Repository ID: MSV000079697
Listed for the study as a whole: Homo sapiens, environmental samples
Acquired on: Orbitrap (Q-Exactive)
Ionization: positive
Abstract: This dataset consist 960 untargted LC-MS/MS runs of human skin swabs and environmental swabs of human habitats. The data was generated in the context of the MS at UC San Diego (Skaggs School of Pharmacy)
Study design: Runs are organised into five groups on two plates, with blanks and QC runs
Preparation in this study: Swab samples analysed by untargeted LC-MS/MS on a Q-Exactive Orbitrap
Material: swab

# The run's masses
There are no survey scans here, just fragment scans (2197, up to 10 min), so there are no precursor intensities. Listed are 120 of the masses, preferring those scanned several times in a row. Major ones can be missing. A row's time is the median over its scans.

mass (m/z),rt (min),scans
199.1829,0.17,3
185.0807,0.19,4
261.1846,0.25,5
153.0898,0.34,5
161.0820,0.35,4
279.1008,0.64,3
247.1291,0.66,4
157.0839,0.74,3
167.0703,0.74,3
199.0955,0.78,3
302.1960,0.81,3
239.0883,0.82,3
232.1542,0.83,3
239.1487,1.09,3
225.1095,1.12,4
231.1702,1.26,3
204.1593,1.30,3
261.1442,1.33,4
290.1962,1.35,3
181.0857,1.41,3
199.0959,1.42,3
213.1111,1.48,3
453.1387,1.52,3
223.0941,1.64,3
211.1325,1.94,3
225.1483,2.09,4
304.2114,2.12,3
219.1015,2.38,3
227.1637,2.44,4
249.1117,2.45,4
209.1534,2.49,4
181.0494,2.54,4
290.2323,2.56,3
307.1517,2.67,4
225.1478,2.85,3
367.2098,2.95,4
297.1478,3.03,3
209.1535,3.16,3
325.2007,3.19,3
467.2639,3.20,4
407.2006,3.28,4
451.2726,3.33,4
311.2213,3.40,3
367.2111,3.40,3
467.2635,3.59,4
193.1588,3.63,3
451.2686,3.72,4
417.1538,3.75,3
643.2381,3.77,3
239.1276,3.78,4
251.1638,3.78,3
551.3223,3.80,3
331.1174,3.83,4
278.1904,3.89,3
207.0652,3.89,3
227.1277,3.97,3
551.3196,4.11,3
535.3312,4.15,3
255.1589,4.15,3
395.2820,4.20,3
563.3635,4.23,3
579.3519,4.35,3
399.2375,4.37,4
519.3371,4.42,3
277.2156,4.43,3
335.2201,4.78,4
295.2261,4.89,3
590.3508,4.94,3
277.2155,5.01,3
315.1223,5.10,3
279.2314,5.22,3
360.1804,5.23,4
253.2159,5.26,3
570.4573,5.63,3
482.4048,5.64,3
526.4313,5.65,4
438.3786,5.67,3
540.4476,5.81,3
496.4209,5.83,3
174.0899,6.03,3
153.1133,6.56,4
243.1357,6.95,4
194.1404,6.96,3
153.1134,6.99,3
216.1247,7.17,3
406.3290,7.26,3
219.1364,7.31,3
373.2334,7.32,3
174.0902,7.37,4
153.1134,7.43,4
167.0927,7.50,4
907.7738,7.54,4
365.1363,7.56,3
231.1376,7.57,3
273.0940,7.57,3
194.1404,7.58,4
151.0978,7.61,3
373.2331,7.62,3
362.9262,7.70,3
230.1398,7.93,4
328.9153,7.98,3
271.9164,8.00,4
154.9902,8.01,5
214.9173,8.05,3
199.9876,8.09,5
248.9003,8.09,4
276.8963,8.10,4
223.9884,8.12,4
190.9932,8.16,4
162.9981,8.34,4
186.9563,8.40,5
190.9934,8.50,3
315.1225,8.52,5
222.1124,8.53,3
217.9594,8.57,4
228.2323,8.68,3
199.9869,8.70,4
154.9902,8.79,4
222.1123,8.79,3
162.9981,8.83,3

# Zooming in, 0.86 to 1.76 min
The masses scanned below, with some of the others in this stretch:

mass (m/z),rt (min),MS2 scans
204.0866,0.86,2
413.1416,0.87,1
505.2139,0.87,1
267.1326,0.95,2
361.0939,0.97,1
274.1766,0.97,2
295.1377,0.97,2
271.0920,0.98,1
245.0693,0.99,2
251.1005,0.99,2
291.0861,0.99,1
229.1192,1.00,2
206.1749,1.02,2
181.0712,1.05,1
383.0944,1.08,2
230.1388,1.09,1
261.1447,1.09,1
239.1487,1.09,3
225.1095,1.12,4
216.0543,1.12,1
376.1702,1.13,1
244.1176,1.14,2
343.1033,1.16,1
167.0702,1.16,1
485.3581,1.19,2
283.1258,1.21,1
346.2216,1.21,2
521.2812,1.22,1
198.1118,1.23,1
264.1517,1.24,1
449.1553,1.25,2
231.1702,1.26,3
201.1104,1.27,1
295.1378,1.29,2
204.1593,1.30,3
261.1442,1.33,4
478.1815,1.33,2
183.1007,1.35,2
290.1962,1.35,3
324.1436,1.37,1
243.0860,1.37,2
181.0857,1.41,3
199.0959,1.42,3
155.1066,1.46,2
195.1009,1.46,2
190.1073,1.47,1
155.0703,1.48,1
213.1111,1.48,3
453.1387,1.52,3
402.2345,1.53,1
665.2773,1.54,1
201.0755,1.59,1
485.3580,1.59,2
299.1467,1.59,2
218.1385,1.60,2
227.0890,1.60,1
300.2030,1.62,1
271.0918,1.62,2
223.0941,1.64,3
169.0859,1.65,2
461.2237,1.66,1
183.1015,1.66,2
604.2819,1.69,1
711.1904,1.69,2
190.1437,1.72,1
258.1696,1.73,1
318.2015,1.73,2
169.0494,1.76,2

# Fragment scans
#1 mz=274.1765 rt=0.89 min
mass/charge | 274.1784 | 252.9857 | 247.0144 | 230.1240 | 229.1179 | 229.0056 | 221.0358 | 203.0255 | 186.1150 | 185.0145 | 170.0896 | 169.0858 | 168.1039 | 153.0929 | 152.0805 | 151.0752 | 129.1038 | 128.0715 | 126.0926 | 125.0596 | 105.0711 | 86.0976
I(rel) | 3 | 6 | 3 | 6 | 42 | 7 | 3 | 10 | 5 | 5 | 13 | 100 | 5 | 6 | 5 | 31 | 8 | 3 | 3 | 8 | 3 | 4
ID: Ion formula probably C12H24N3O4+. This scan alone may not settle the call. Estimated probability 0.68.
Chance of each structure for C12H23N3O4 [M+H]+: COC(=O)C(CCC(N)=O)NC(=O)C(N)CC(C)C (in silico), p=0.08; CCC(C)C(N)C(=O)NC(CCC(N)=O)C(=O)OC (in silico), p=0.03; something else, p=0.89
Peaks: 125.0596: C7H9O2+; 151.0752: C9H11O2+; 169.0858: C9H13O3+; 229.1179: C10H17N2O4+ loss of C2H7N; 274.1784: C12H24N3O4+ precursor

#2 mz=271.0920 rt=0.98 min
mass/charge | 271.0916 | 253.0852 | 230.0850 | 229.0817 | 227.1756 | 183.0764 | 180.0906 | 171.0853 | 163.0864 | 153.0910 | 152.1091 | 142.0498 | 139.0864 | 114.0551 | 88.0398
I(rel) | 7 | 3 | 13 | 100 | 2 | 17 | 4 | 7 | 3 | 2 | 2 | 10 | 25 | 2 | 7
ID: Ion formula probably C11H15N2O6+. Estimated probability 0.51.
Peaks: 88.0398: C3H6NO2+; 139.0864: C7H11N2O+; 142.0498: C6H8NO3+; 183.0764: C8H11N2O3+ loss of C3H4O3; 229.0817: C9H13N2O5+ loss of C2H2O; 271.0916: C11H15N2O6+ precursor

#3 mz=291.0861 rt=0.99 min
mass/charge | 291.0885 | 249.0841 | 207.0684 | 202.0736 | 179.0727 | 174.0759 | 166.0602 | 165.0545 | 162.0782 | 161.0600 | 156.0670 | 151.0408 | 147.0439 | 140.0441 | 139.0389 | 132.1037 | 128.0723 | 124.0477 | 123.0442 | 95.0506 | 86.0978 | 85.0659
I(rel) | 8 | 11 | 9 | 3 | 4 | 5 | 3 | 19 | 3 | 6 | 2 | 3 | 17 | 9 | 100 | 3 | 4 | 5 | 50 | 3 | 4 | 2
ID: epicatechin, C15H14O6, [M+H]+, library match (level 2). SMILES Oc1cc(O)c2c(c1)OC(c1ccc(O)c(O)c1)C(O)C2 Could also be 3`,4,4`,5,7-Pentahydroxyflavan (Oc1cc(O)c2c(c1)OC(c1ccc(O)c(O)c1)CC2O). Class: Phenylpropanoids and polyketides > Flavonoids.
Peaks: 123.0442: C7H7O2+; 139.0389: C7H7O3+; 147.0439: C9H7O2+; 161.0600: C10H9O2+; 165.0545: C9H9O3+; 291.0885: C15H15O6+ precursor

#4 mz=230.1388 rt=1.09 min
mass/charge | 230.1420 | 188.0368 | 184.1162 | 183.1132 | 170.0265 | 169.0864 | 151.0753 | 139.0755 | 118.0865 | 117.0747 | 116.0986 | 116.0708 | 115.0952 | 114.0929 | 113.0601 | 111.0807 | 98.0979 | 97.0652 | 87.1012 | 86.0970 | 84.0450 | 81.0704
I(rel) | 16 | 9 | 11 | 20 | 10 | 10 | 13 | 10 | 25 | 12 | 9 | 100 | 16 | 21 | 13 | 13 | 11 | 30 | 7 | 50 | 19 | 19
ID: Ion formula C11H20NO4+; adduct and structure open. Estimated probability 0.95. Class: Carboxylic acids and derivatives.
Peaks: 81.0704: C6H9+; 84.0450: C4H6NO+; 86.0970: C5H12N+; 97.0652: C6H9O+; 111.0807: C7H11O+; 113.0601: C6H9O2+; 116.0708: C5H10NO2+; 118.0865: C5H12NO2+; 139.0755: C8H11O2+ loss of C3H9NO2; 151.0753: C9H11O2+; 169.0864: C9H13O3+ loss of C2H7NO

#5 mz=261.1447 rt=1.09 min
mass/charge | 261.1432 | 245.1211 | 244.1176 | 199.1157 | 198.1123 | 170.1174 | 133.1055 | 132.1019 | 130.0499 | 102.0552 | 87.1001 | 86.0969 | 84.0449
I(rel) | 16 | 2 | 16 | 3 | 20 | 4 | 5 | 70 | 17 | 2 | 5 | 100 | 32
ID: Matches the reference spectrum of gamma-Glutamylleucine. Formula C11H20N2O5, ion [M+H]+, structure CC(C)CC(NC(=O)CCC(N)C(=O)O)C(=O)O. A positional isomer or stereoisomer could give the same spectrum. (Carboxylic acids and derivatives).
Peaks: 84.0449: C4H6NO+; 86.0969: C5H12N+; 102.0552: C4H8NO2+; 130.0499: C5H8NO3+; 132.1019: C6H14NO2+; 170.1174: C9H16NO2+ loss of C2H5NO3; 198.1123: C10H16NO3+ loss of CH5NO2; 244.1176: C11H18NO5+ loss of NH3; 261.1432: C11H21N2O5+ precursor

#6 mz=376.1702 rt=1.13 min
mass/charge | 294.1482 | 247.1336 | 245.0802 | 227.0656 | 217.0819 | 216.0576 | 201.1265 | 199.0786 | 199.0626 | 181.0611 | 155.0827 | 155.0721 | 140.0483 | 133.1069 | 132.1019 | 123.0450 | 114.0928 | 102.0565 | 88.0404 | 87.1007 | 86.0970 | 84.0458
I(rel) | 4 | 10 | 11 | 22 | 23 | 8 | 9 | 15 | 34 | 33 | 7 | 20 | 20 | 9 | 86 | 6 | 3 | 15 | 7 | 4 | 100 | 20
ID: Ion C15H26N3O8+, likely [M+H]+ of C15H25N3O8; structure open. Estimated probability 0.98. Class: Polypeptides.
Peaks: 86.0970: C5H12N+; 123.0450: C7H7O2+; 132.1019: C6H14NO2+; 155.0721: C11H9N+•; 181.0611: C8H9N2O3+; 199.0626: C12H9NO2+•; 201.1265: C14H17O+; 217.0819: C8H13N2O5+; 227.0656: C9H11N2O5+; 245.0802: C14H13O4+

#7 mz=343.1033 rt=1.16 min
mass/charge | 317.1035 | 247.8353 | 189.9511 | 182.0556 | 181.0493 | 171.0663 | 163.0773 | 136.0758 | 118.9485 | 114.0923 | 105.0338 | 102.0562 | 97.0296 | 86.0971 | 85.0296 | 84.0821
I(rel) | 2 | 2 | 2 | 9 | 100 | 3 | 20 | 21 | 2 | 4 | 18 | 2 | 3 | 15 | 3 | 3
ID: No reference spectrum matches. Candidate ion formulas, none certain: C16H15N4O5+, score 0.27. Low-mass fragments fit 136.0758 C8H10NO+.

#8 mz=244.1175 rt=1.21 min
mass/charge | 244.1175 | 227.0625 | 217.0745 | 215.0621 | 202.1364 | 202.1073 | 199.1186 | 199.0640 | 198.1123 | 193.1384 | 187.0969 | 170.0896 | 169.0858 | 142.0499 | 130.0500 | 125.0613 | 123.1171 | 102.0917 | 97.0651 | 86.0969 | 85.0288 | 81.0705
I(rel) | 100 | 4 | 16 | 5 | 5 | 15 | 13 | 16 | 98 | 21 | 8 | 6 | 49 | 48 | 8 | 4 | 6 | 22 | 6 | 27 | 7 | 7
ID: Comes out with scan 5, and together they fit one molecule, C11H20N2O5, as [M+H]+ there and [M+H-NH3]+ here. So this ion is probably C11H18NO5+.
Peaks: 81.0705: C6H9+; 85.0288: C4H5O2+; 86.0969: C5H12N+; 97.0651: C6H9O+; 102.0917: C5H12NO+; 123.1171: C9H15+; 130.0500: C5H8NO3+; 142.0499: C6H8NO3+; 169.0858: C9H13O3+ loss of C2H5NO2; 187.0969: C9H15O4+ loss of C2H3NO; 198.1123: C10H16NO3+ loss of CH2O2; 202.1073: C9H16NO4+ loss of C2H2O; 244.1175: C11H18NO5+ precursor

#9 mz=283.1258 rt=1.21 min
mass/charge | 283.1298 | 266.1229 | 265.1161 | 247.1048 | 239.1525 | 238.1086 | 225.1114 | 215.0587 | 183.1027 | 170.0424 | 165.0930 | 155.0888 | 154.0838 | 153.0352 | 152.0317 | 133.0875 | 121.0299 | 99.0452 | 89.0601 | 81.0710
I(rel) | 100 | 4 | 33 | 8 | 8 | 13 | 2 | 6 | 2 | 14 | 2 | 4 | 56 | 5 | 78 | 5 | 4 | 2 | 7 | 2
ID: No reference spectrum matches. No formula scored well. Precursor loses H2O to 265.1161, 2 H2O to 247.1048, C5H7NO3 to 154.0838. Low-mass fragments fit 89.0601 C4H9O2+.

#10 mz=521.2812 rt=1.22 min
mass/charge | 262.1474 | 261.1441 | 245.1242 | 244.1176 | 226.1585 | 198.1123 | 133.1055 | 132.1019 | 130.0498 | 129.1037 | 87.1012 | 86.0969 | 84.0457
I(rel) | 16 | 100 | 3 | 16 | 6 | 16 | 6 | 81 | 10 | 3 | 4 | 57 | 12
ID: Ion formula C22H41N4O10+; adduct and structure open. Estimated probability 0.99. Class: Carboxylic acids and derivatives.
Peaks: 86.0969: C5H12N+; 130.0498: C5H8NO3+; 132.1019: C6H14NO2+; 198.1123: C10H16NO3+; 226.1585: C16H20N+; 244.1176: C11H18NO5+; 261.1441: C11H21N2O5+

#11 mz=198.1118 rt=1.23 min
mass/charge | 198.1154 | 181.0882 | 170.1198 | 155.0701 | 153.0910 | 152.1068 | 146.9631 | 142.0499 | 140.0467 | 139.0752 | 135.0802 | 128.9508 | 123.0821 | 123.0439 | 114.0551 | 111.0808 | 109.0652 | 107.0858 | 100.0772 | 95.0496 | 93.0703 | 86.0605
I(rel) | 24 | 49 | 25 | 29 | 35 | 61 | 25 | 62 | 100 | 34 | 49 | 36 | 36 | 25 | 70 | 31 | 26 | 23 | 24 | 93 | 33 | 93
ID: Ion formula probably C10H16NO3+. Estimated probability 0.82.
Peaks: 86.0605: C4H8NO+; 93.0703: C7H9+; 95.0496: C6H7O+; 107.0858: C8H11+ loss of C2H5NO3; 109.0652: C7H9O+ loss of C3H7NO2; 111.0808: C7H11O+ loss of C3H5NO2; 114.0551: C5H8NO2+ loss of C5H8O; 123.0439: C7H7O2+ loss of C3H9NO; 139.0752: C8H11O2+ loss of C2H5NO; 140.0467: C7H8O3+•; 142.0499: C6H8NO3+ loss of C4H8; 152.1068: C9H14NO+ loss of CH2O2; 153.0910: C9H13O2+ loss of CH3NO; 155.0701: C8H11O3+ loss of C2H5N

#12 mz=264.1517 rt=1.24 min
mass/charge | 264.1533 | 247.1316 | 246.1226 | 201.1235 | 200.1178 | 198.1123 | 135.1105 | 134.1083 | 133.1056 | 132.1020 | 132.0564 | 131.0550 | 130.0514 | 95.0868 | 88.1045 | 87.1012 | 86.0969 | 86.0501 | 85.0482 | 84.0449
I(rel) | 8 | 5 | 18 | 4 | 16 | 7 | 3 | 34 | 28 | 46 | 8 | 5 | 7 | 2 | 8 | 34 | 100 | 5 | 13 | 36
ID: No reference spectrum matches. No formula scored well. Low-mass fragments fit 86.0969 C5H12N+.

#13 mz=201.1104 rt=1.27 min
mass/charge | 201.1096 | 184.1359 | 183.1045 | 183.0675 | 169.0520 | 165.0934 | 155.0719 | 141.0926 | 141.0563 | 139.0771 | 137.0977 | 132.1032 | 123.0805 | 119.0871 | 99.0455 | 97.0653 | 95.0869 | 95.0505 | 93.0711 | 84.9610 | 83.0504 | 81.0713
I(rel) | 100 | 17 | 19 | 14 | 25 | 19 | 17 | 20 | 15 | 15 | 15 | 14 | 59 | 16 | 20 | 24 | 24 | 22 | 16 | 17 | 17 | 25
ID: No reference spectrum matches. No formula scored well.

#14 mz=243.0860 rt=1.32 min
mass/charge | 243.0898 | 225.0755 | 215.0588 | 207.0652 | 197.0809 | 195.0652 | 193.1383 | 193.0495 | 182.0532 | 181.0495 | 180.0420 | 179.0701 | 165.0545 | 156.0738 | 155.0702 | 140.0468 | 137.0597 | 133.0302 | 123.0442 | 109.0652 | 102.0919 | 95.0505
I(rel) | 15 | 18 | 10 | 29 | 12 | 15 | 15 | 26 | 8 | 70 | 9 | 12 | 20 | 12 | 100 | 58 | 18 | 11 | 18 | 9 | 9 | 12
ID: Ion C11H15O6+, likely [M+H]+ of C11H14O6; structure open. Estimated probability 0.97.
Chance of each structure for C11H14O6 [M+H]+: 2,3-dihydroxy-1-(4-hydroxy-3,5-dimethoxyphenyl)propan-1-one, COc1cc(C(=O)C(O)CO)cc(OC)c1O, p=0.48; methyl 2-hydroxy-2-(4-hydroxy-3,5-dimethoxyphenyl)acetate, COC(=O)C(O)c1cc(OC)c(O)c(OC)c1, p=0.04; something else, p=0.48
Peaks: 109.0652: C7H9O+; 123.0442: C7H7O2+; 137.0597: C8H9O2+; 140.0468: C7H8O3+•; 155.0702: C8H11O3+ loss of C3H4O3; 165.0545: C9H9O3+ loss of C2H6O3; 179.0701: C10H11O3+ loss of CH2O2 + H2O; 181.0495: C9H9O4+ loss of C2H6O2; 193.0495: C10H9O4+; 195.0652: C10H11O4+ loss of CH4O2; 197.0809: C10H13O4+ loss of CH2O2; 207.0652: C11H11O4+ loss of 2 H2O; 225.0755: C11H13O5+ loss of H2O

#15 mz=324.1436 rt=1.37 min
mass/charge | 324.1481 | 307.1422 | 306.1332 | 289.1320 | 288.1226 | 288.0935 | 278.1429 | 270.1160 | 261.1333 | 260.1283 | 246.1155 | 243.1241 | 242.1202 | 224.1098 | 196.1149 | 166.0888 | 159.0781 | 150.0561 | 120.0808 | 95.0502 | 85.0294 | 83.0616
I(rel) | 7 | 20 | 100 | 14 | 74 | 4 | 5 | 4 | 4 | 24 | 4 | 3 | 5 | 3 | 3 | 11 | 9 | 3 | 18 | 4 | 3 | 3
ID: Ion C16H22NO6+, likely [M+H]+ of C16H21NO6; structure open. Estimated probability 0.79.
Peaks: 120.0808: C8H10N+; 260.1283: C15H18NO3+ loss of CH2O2 + H2O; 288.1226: C16H18NO4+ loss of 2 H2O; 306.1332: C16H20NO5+ loss of H2O; 307.1422: C16H21NO5+•

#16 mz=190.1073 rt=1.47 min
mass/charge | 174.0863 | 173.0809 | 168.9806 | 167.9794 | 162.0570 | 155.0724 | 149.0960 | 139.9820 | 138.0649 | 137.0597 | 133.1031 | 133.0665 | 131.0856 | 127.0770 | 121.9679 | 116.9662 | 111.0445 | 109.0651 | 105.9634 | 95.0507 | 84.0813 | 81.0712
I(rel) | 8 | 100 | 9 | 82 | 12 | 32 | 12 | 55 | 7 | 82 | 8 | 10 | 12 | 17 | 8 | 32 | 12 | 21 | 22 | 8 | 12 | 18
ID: Ion C8H16NO4+, likely [M+NH4]+ of C8H12O4; structure open.

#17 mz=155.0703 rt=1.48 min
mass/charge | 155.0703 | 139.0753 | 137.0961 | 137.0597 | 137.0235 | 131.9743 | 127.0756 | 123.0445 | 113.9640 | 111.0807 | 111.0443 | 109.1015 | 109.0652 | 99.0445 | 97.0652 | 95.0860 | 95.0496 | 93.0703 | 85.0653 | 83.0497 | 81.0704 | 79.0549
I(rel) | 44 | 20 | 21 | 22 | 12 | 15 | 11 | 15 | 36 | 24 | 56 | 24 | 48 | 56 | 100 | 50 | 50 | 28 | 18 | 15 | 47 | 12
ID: Ion formula C8H11O3+; adduct and structure open. Estimated probability 1.00.
Peaks: 79.0549: C6H7+ loss of C2H4O3; 81.0704: C6H9+ loss of C2H2O3; 83.0497: C5H7O+ loss of C3H4O2; 85.0653: C5H9O+ loss of C3H2O2; 93.0703: C7H9+ loss of CH2O3; 95.0496: C6H7O+ loss of C2H4O2; 97.0652: C6H9O+ loss of C2H2O2; 99.0445: C5H7O2+ loss of C3H4O; 109.0652: C7H9O+ loss of CH2O2; 111.0443: C6H7O2+ loss of C2H4O; 111.0807: C7H11O+ loss of CO2; 123.0445: C7H7O2+ loss of CH4O; 127.0756: C7H11O2+ loss of CO; 137.0597: C8H9O2+ loss of H2O; 155.0703: C8H11O3+ precursor

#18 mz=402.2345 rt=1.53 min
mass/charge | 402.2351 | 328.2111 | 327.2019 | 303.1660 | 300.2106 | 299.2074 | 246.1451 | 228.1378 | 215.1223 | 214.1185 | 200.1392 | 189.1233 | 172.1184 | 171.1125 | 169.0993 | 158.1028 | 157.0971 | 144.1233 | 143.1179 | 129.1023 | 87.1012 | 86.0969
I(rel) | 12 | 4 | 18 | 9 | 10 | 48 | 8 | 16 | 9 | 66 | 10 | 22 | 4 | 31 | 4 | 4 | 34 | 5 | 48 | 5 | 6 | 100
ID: Ion C17H32N5O6+, likely [M+H]+ of C17H31N5O6; structure open. Estimated probability 0.95.
Peaks: 86.0969: C5H12N+; 129.1023: C6H13N2O+; 143.1179: C7H15N2O+; 157.0971: C7H13N2O2+; 171.1125: C8H15N2O2+; 189.1233: C8H17N2O3+; 200.1392: C9H18N3O2+; 214.1185: C9H16N3O3+; 228.1378: C15H18NO+; 246.1451: C10H20N3O4+; 299.2074: C14H27N4O3+; 303.1660: C12H23N4O5+ loss of C5H9NO; 327.2019: C15H27N4O4+ loss of C2H5NO2; 402.2351: C17H32N5O6+ precursor

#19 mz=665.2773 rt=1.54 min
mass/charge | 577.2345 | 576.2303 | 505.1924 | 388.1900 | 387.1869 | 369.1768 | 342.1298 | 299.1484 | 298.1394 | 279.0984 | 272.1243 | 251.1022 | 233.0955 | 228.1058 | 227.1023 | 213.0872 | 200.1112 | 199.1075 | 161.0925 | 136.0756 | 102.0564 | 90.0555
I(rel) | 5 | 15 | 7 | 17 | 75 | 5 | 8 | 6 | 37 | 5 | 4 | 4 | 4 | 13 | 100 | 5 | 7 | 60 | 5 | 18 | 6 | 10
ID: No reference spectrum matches. No formula scored well. Low-mass fragments fit 136.0756 C8H10NO+, 90.0555 C3H8NO2+.

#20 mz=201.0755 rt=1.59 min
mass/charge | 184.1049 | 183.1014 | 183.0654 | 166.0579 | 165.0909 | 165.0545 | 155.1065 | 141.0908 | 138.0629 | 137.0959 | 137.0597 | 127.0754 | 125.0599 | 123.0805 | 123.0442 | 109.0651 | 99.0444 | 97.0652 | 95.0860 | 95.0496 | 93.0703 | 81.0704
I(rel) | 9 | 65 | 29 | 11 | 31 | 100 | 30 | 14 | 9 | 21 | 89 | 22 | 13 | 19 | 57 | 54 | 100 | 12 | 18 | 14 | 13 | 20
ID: Ion C9H13O5+, likely [M+H]+ of C9H12O5; structure open. Estimated probability 0.95.
Peaks: 81.0704: C6H9+; 93.0703: C7H9+; 95.0496: C6H7O+; 95.0860: C7H11+; 97.0652: C6H9O+; 99.0444: C5H7O2+; 109.0651: C7H9O+ loss of C2H4O4; 123.0442: C7H7O2+ loss of C2H6O3; 125.0599: C7H9O2+ loss of C2H4O3; 127.0754: C7H11O2+ loss of C2H2O3; 137.0597: C8H9O2+ loss of CH2O2 + H2O; 165.0545: C9H9O3+ loss of 2 H2O; 183.0654: C9H11O4+ loss of H2O

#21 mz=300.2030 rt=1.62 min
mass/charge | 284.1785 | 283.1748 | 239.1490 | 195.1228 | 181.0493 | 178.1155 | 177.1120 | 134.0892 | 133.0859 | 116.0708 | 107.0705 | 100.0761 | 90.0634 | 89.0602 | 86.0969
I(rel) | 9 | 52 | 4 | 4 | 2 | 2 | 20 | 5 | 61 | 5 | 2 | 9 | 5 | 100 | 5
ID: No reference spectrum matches. No formula scored well. Low-mass fragments fit 100.0761 C5H10NO+, 89.0602 C4H9O2+.

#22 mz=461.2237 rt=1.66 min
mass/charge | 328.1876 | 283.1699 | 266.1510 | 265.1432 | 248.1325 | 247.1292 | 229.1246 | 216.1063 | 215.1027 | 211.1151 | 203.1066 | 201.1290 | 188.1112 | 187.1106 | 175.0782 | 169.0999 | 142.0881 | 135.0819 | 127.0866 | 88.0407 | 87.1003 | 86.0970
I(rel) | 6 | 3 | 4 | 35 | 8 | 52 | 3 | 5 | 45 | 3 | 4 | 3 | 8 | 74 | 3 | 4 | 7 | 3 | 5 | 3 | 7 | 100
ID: Ion C19H33N4O9+, likely [M+H]+ of C19H32N4O9; structure open. Estimated probability 0.94. Class: Polypeptides.
Peaks: 86.0970: C5H12N+; 127.0866: C6H11N2O+; 187.1106: C11H13N3+•; 203.1066: C13H15O2+; 215.1027: C9H15N2O4+; 247.1292: C10H19N2O5+; 265.1432: C15H21O4+; 328.1876: C15H26N3O5+

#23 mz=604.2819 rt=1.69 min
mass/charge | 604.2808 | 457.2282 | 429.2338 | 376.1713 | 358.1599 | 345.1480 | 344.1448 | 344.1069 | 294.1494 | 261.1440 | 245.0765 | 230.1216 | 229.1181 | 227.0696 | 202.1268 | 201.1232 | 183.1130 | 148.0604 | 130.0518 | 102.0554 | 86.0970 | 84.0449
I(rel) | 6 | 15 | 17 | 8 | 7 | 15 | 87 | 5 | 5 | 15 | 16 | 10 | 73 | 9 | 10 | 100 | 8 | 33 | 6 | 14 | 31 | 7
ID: Ion C25H42N5O12+, likely [M+H]+ of C25H41N5O12; structure open. Estimated probability 0.91.
Chance of each structure for C25H41N5O12 [M+H]+: CCC(C)C(N)C(=O)NC(CC(=O)O)C(=O)NC(CC(=O)O)C(=O)NC(C(=O)NC(CCC(=O)O)C(=O)O)C(C)CC (in silico), p=0.07; CCC(C)C(NC(=O)C(CC(=O)O)NC(=O)C(CC(=O)O)NC(=O)C(N)CC(C)C)C(=O)NC(CCC(=O)O)C(=O)O (in silico), p=0.05; something else, p=0.88
Peaks: 84.0449: C4H6NO+; 86.0970: C5H12N+; 102.0554: C4H8NO2+; 148.0604: C5H10NO4+; 183.1130: C9H15N2O2+; 201.1232: C9H17N2O3+; 227.0696: C14H11O3+; 229.1181: C10H17N2O4+; 245.0765: C9H13N2O6+; 261.1440: C11H21N2O5+; 294.1494: C19H20NO2+; 344.1448: C14H22N3O7+; 358.1599: C15H24N3O7+; 376.1713: C15H26N3O8+; 604.2808: C25H42N5O12+ precursor

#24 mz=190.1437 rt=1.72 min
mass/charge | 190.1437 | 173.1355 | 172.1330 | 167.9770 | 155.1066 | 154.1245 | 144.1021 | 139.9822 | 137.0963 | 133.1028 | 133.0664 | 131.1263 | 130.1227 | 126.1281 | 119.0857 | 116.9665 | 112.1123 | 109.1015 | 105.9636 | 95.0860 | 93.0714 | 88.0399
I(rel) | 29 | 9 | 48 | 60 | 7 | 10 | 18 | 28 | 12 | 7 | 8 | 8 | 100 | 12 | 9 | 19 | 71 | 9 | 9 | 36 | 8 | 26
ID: Ion C9H20NO3+, likely [M+H]+ of C9H19NO3; structure open. Estimated probability 0.99. Class: Carboxylic acids and derivatives.
Chance of each structure for C9H19NO3 [M+H]+: CCCCCC(O)C(N)CC(=O)O (in silico), p=0.13; something else, p=0.87
Peaks: 88.0399: C3H6NO2+; 95.0860: C7H11+; 109.1015: C8H13+; 112.1123: C7H14N+ loss of C2H6O3; 119.0857: C9H11+; 126.1281: C8H16N+ loss of CH2O2 + H2O; 130.1227: C7H16NO+ loss of C2H4O2; 137.0963: C9H13O+ loss of 2 H2O + NH3; 144.1021: C7H14NO2+ loss of C2H6O; 155.1066: C9H15O2+ loss of H2O + NH3; 172.1330: C9H18NO2+ loss of H2O; 190.1437: C9H20NO3+ precursor

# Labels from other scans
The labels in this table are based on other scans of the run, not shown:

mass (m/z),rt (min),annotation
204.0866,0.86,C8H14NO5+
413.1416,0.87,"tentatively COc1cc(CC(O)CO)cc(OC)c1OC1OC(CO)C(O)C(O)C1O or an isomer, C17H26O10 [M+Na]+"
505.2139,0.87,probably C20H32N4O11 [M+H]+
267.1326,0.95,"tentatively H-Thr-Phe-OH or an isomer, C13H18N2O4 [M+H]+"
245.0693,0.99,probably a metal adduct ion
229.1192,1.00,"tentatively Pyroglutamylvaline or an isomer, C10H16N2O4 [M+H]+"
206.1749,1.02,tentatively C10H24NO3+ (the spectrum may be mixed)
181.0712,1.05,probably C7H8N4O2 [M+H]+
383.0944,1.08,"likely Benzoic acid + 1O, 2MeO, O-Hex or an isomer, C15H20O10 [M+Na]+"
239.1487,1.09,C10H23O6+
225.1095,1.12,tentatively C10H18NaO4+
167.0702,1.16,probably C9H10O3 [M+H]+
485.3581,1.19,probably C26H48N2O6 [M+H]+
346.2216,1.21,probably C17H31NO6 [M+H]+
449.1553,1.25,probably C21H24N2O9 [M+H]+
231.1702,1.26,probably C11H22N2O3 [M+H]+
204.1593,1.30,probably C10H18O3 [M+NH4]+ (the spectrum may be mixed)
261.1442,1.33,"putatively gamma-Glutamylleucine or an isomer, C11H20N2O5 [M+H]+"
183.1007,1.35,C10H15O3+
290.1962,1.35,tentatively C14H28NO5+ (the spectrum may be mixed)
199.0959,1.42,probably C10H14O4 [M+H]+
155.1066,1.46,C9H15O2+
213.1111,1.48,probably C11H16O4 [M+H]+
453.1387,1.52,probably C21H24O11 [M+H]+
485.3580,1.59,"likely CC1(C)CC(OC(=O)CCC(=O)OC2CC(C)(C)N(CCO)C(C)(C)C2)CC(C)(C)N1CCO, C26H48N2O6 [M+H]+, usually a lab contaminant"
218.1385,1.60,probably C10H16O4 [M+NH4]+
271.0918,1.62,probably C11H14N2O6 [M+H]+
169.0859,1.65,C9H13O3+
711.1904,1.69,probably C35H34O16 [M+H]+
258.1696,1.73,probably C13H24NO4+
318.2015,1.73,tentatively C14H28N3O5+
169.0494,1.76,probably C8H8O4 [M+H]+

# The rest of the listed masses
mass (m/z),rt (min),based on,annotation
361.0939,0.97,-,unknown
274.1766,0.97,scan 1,tentatively C12H24N3O4+
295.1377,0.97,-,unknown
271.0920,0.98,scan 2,tentatively C11H15N2O6+
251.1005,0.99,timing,probably [M+Na]+ of the molecule that gives 229.1192 (tentatively Pyroglutamylvaline or an isomer)
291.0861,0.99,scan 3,"putatively epicatechin or an isomer, C15H14O6 [M+H]+"
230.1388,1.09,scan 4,C11H20NO4+
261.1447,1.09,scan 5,"putatively gamma-Glutamylleucine or an isomer, C11H20N2O5 [M+H]+"
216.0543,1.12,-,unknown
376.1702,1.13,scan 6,probably C15H25N3O8 [M+H]+
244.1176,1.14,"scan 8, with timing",probably [M+H-NH3]+ of the molecule that gives 261.1447 (putatively gamma-Glutamylleucine or an isomer)
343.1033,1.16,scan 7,unknown
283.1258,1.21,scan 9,unknown
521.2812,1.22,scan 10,C22H41N4O10+
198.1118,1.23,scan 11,tentatively C10H16NO3+
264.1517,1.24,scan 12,unknown
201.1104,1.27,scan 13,unknown
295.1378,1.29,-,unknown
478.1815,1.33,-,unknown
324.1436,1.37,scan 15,probably C16H21NO6 [M+H]+
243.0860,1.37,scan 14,probably C11H14O6 [M+H]+
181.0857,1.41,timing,probably [M+H-H2O]+ of the molecule that gives 199.0959 (C10H14O4)
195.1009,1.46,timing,probably [M+H-H2O]+ of the molecule that gives 213.1111 (C11H16O4)
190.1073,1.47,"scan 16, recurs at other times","probably C8H12O4 [M+NH4]+ (perhaps background, or a peak's tail)"
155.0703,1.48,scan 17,C8H11O3+
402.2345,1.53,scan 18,probably C17H31N5O6 [M+H]+
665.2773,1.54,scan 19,unknown
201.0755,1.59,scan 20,probably C9H12O5 [M+H]+
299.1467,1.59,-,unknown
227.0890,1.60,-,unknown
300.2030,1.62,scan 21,unknown
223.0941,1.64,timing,probably [M+Na]+ of the molecule that gives 218.1385 (C10H16O4)
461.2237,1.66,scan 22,probably C19H32N4O9 [M+H]+
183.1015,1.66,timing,probably [M+H-H2O]+ of the molecule that gives 218.1385 (C10H16O4)
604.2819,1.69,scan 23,probably C25H41N5O12 [M+H]+
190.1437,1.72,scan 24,probably C9H19NO3 [M+H]+

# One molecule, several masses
- At 1.00 min, 2 masses probably come from one molecule, tentatively Pyroglutamylvaline or an isomer (C10H16N2O4): 229.1192 [M+H]+ and 251.1005 [M+Na]+.
- At 1.09 min, 2 masses probably come from one molecule, putatively gamma-Glutamylleucine or an isomer (C11H20N2O5): 261.1447 [M+H]+ and 244.1176 [M+H-NH3]+.
- At 1.42 min, 2 masses probably come from one molecule, C10H14O4: 199.0959 [M+H]+ and 181.0857 [M+H-H2O]+.
- At 1.48 min, 2 masses probably come from one molecule, C11H16O4: 213.1111 [M+H]+ and 195.1009 [M+H-H2O]+.
- At 1.60 min, 3 masses probably come from one molecule, C10H16O4: 218.1385 [M+NH4]+, 223.0941 [M+Na]+ and 183.1015 [M+H-H2O]+.